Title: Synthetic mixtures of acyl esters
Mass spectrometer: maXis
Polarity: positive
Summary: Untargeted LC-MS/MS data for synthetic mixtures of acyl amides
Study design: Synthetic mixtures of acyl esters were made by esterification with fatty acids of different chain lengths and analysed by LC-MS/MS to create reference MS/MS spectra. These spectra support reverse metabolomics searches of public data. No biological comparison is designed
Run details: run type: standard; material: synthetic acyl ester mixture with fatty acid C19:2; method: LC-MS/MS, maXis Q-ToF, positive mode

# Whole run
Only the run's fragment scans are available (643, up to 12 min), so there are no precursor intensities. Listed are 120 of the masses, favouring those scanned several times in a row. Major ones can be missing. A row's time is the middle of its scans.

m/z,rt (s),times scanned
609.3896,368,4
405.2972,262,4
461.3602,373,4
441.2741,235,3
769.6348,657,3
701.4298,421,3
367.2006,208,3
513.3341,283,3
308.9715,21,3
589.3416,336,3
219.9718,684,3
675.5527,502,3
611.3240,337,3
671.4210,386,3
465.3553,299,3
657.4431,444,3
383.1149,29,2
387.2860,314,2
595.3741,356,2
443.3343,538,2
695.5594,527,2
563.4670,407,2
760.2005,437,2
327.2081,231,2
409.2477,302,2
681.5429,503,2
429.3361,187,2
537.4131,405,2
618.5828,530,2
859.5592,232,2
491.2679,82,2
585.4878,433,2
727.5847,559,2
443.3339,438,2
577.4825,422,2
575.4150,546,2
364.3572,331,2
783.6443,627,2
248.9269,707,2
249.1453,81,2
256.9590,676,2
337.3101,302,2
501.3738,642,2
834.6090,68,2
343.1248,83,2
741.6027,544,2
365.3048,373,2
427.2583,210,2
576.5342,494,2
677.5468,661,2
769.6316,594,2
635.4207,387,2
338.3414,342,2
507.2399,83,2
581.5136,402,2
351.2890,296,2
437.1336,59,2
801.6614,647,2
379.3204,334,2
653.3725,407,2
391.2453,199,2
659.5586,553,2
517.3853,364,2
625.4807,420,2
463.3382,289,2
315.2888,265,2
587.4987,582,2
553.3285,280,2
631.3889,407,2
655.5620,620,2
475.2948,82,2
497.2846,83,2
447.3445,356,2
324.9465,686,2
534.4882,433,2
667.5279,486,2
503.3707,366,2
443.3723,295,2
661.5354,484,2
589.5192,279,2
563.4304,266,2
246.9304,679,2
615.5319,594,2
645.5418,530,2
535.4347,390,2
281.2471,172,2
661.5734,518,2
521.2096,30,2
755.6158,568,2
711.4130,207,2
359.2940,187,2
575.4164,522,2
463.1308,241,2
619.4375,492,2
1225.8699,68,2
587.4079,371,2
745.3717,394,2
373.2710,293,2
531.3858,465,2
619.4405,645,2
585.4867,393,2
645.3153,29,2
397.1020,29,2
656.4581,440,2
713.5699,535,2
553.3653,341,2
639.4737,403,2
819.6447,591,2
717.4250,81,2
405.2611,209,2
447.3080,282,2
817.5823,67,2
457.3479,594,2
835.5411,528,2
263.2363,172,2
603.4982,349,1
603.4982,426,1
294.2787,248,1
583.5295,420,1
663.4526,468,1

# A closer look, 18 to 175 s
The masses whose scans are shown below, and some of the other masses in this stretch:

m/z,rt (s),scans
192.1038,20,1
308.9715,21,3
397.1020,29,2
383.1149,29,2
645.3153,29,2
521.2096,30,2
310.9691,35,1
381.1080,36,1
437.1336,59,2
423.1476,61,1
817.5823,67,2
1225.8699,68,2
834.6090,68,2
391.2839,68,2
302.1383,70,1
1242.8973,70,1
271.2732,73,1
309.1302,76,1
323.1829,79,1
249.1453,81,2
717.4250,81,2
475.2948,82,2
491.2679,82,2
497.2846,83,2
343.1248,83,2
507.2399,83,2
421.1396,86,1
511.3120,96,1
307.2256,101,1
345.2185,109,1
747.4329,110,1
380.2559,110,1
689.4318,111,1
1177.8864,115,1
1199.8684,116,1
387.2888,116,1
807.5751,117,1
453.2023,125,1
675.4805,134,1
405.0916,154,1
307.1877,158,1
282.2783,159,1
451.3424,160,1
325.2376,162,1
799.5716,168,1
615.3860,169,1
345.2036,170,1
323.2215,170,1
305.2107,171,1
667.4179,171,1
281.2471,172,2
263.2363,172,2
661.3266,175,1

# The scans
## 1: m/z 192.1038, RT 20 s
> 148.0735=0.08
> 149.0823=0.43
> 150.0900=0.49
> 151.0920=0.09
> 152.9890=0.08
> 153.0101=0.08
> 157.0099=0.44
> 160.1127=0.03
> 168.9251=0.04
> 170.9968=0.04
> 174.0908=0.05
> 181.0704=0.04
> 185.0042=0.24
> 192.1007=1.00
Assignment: Fragment formulas: 174.0908 C11H12NO+, 150.0900 C9H12NO+. Best ion formula, uncertain: C11H14NO2+.

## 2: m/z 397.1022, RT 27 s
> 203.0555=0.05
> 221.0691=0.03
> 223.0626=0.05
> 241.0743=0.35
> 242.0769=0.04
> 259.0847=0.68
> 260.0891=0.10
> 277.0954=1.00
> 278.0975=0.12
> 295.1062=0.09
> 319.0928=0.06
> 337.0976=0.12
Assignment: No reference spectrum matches. Tentative formulas, best first: C12H21N4O9S+, score 0.40.

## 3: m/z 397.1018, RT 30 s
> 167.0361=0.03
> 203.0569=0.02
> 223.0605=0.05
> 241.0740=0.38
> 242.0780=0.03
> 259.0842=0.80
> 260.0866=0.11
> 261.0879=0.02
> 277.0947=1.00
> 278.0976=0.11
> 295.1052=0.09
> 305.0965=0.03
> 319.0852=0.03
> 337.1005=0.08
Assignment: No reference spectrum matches. Tentative formulas, best first: C12H21N4O9S+, score 0.23.

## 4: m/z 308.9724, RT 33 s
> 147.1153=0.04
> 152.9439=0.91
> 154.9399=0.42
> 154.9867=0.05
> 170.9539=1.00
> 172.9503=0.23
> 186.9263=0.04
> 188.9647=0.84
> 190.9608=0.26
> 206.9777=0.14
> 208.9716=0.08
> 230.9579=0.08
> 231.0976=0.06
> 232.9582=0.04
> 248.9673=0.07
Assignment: Reads as inorganic or metal-containing ion.

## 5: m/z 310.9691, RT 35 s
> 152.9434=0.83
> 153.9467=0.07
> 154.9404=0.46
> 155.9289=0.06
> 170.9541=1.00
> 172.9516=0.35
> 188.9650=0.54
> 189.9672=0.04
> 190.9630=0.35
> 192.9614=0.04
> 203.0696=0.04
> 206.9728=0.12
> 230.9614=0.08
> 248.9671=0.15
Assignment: Reads as inorganic or metal-containing ion.

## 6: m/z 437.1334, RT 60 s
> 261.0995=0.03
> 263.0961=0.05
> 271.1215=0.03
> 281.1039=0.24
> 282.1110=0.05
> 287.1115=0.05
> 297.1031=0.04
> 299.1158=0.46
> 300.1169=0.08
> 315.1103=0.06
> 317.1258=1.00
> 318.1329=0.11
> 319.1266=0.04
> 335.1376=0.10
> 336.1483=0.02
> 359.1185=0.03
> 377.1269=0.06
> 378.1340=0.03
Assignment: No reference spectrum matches. Tentative formulas, best first: C15H25N4O9S+, score 0.13.

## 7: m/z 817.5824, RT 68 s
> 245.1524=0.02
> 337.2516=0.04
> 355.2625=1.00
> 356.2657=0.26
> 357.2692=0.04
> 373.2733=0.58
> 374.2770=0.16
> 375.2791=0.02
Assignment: Ion formula C48H81O10+; adduct and structure open.

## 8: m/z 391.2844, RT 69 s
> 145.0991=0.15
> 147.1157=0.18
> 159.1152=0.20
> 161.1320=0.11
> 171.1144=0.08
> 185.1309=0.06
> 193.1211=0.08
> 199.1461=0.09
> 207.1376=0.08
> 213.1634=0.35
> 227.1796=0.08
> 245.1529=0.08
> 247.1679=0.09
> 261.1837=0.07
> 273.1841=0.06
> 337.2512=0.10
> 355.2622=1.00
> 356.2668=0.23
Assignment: Neutral formula C24H40O5 ([M+H-H2O]+); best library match cholic acid, SMILES CC(CCC(=O)O)C1CCC2C3C(O)CC4CC(O)CCC4(C)C3CC(O)C12C. The isomer CC(CCC(=O)O)C1CCC2(O)C3C(O)CC4CC(O)CCC4(C)C3CCC12C fits about as well. (Lipids and lipid-like molecules > Steroids and steroid derivatives)

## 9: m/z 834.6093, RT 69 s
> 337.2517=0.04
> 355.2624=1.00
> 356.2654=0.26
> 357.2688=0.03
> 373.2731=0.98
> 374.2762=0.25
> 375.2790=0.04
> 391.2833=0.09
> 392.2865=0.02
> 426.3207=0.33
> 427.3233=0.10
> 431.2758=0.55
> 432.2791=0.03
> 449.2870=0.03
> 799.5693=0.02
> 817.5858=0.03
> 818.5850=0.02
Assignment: Elutes with scan 8, and the two masses fit one molecule, C24H40O5, as [M+H-H2O]+ there and [2M+NH4]+ here. The ion is then C48H84NO10+.

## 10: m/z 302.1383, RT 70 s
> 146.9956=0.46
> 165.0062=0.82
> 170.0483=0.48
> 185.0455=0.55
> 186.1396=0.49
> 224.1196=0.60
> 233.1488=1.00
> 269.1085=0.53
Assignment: Best ion formula, uncertain: C17H20NO4+. Some main peaks are unassigned, so the spectrum may be mixed.

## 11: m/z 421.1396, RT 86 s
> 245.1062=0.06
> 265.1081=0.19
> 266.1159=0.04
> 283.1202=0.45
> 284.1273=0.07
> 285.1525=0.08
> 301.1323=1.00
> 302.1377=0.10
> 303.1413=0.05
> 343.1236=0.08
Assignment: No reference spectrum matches. Tentative formulas, best first: C18H26N2NaO6S+, score 0.12.

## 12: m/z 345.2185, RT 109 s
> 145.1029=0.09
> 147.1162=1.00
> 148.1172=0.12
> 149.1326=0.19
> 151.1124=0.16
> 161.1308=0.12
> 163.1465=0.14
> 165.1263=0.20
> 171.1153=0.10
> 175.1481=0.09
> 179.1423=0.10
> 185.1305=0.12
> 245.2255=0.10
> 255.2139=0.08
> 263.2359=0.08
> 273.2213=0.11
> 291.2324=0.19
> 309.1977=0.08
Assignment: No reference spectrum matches. Tentative formulas, best first: C18H34O4P+, score 0.17. Low-mass fragments fit 171.1153 C13H15+, 165.1263 C11H17O+, 147.1162 C11H15+.

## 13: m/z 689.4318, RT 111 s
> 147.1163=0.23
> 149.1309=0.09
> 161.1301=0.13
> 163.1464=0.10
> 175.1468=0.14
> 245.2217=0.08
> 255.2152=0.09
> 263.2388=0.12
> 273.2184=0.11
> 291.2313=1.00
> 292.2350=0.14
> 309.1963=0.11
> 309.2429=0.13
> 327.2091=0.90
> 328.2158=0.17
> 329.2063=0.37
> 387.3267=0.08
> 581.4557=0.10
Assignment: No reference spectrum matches. Formula: undetermined. Low-mass fragments fit 147.1163 C11H15+.

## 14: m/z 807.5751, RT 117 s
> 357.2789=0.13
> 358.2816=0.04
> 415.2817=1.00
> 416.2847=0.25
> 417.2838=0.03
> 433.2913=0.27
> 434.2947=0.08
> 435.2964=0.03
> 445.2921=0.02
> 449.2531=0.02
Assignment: Ion formula C48H80NaO8+; adduct and structure open. Likely class: Steroids and steroid derivatives.

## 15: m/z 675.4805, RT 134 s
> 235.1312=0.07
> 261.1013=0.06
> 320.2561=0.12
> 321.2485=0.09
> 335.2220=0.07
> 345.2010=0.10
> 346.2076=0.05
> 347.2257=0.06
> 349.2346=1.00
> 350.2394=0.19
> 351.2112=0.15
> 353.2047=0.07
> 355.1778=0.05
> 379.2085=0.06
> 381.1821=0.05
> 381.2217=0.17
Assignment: Fragment formulas: 381.2217 C19H34NaO6+, 349.2346 C21H33O4+. Best ion formula, uncertain: C38H68NaO8+.

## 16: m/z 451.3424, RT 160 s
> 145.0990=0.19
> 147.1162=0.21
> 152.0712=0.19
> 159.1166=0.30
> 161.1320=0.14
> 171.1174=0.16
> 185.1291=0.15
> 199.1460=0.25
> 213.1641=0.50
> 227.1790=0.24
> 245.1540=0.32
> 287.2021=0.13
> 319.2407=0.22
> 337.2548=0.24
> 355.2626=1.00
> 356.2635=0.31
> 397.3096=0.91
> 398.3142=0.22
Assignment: Assigned product ions: 319.2407 C24H31+, 227.1790 C17H23+, 199.1460 C15H19+, 161.1320 C12H17+, 159.1166 C12H15+, 147.1162 C11H15+. C27H47O5+; most likely C27H46O5 as [M+H]+. No structure assigned.

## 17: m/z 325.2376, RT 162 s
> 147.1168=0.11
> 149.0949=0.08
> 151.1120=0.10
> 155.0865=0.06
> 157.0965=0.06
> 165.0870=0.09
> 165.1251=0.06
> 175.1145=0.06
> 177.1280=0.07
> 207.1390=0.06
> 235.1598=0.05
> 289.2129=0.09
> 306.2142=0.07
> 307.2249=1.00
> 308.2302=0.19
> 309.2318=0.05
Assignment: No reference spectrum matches. Tentative formulas, best first: C19H33O4+, score 0.54. The first would be C19H32O4 as [M+H]+. Precursor loses H2O to 307.2249. Low-mass fragments fit 149.0949 C10H13O+.

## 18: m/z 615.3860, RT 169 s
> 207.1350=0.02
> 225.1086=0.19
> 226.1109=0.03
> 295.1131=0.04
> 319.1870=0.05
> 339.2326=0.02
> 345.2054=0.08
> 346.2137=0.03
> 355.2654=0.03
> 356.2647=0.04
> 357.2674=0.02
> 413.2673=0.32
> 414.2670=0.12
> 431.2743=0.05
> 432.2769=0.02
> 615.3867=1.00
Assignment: Best ion formula, uncertain: C34H56NaO8+. Another ion of the same compound would help confirm this.

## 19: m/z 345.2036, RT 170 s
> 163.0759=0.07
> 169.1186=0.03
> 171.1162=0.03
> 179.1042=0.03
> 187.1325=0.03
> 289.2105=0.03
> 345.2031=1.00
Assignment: Best ion formula, uncertain: C19H30NaO4+.

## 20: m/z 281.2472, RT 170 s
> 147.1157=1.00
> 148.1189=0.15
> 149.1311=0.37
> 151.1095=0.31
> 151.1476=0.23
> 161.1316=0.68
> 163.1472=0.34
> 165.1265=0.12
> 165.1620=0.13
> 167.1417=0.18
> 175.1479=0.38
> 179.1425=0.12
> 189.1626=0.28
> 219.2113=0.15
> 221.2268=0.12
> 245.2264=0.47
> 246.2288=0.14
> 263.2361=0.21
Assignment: C18H33O2+; most likely C18H32O2 as [M+H]+. No structure assigned.

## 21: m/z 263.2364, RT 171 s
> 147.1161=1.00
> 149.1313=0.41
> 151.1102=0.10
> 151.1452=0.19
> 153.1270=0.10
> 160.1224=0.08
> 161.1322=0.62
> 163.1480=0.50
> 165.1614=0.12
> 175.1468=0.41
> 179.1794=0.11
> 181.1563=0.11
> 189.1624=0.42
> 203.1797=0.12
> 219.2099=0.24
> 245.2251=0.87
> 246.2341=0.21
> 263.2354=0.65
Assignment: Elutes with scan 20, and together they fit one molecule, C18H32O2, as [M+H]+ there and [M+H-H2O]+ here. The ion is then C18H31O+.

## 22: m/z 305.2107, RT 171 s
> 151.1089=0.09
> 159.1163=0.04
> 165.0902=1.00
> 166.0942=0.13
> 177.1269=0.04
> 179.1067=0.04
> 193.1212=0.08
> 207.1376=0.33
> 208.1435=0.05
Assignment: Best ion formula, uncertain: C19H29O3+.

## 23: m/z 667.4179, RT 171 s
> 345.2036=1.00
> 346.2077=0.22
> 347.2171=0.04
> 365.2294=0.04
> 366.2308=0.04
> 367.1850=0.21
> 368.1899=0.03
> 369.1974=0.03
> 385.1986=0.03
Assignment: Best ion formula, uncertain: C38H60NaO8+.

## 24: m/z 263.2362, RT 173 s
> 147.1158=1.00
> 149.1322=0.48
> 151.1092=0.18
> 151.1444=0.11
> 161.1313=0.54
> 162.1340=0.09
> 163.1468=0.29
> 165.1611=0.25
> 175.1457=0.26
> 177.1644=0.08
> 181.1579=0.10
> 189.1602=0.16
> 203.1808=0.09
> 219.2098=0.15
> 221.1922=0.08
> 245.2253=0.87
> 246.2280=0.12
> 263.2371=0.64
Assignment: Comes out with scan 20, and together they fit one molecule, C18H32O2, as [M+H]+ there and [M+H-H2O]+ here. From this scan alone: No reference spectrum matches. Tentative formulas, best first: C18H31O+, score 0.94. If C18H31O+: fragments: 245.2253 C18H29+, 219.2098 C16H27+, 161.1313 C12H17+, 147.1158 C11H15+. Precursor loses H2O to 245.2253.

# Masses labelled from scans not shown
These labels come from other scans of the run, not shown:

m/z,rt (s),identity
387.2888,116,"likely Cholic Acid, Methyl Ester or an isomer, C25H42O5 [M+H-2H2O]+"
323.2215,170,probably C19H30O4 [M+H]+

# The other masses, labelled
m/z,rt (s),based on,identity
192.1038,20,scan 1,tentatively C11H14NO2+
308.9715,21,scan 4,probably an inorganic or metal-containing ion
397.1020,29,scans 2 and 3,not assigned
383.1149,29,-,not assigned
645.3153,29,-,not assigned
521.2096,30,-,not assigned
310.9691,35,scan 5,probably an inorganic or metal-containing ion
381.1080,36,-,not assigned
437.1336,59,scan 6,not assigned
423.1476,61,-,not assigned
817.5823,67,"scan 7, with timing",probably [2M+H]+ of the molecule that gives 391.2839 (putatively cholic acid or an isomer)
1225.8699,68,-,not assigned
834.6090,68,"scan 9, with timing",probably [2M+NH4]+ of the molecule that gives 391.2839 (putatively cholic acid or an isomer)
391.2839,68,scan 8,"putatively cholic acid or an isomer, C24H40O5 [M+H-H2O]+"
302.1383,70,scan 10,tentatively C17H20NO4+ (the spectrum may be mixed)
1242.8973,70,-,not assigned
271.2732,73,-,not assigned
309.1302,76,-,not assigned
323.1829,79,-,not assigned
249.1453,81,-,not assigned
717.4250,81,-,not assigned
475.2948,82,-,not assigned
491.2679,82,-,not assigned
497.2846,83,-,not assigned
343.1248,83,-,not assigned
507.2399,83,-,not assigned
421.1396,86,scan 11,not assigned
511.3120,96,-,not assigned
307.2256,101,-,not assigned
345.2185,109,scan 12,not assigned
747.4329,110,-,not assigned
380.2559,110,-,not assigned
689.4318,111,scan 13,not assigned
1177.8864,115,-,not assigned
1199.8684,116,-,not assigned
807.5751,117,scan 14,C48H80NaO8+
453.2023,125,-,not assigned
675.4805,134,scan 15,tentatively C38H68NaO8+
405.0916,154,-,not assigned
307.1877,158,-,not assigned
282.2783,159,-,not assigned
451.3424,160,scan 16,probably C27H46O5 [M+H]+
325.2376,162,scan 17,not assigned
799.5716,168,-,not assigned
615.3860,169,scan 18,tentatively C34H56NaO8+
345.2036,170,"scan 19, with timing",probably [M+Na]+ of the molecule that gives 323.2215 (C19H30O4)
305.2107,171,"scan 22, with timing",probably [M+H-H2O]+ of the molecule that gives 323.2215 (C19H30O4)
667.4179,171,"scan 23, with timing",probably [2M+Na]+ of the molecule that gives 323.2215 (C19H30O4)
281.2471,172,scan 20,probably C18H32O2 [M+H]+
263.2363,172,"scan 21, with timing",probably [M+H-H2O]+ of the molecule that gives 281.2471 (C18H32O2)
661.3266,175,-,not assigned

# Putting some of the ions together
- At 68 s, 3 masses probably come from one molecule, putatively cholic acid or an isomer (C24H40O5): 391.2839 [M+H-H2O]+, 817.5823 [2M+H]+ and 834.6090 [2M+NH4]+.
- At 170 s, 4 masses probably come from one molecule, C19H30O4: 323.2215 [M+H]+, 345.2036 [M+Na]+, 305.2107 [M+H-H2O]+ and 667.4179 [2M+Na]+.
- At 172 s, 2 masses probably come from one molecule, C18H32O2: 281.2471 [M+H]+ and 263.2363 [M+H-H2O]+.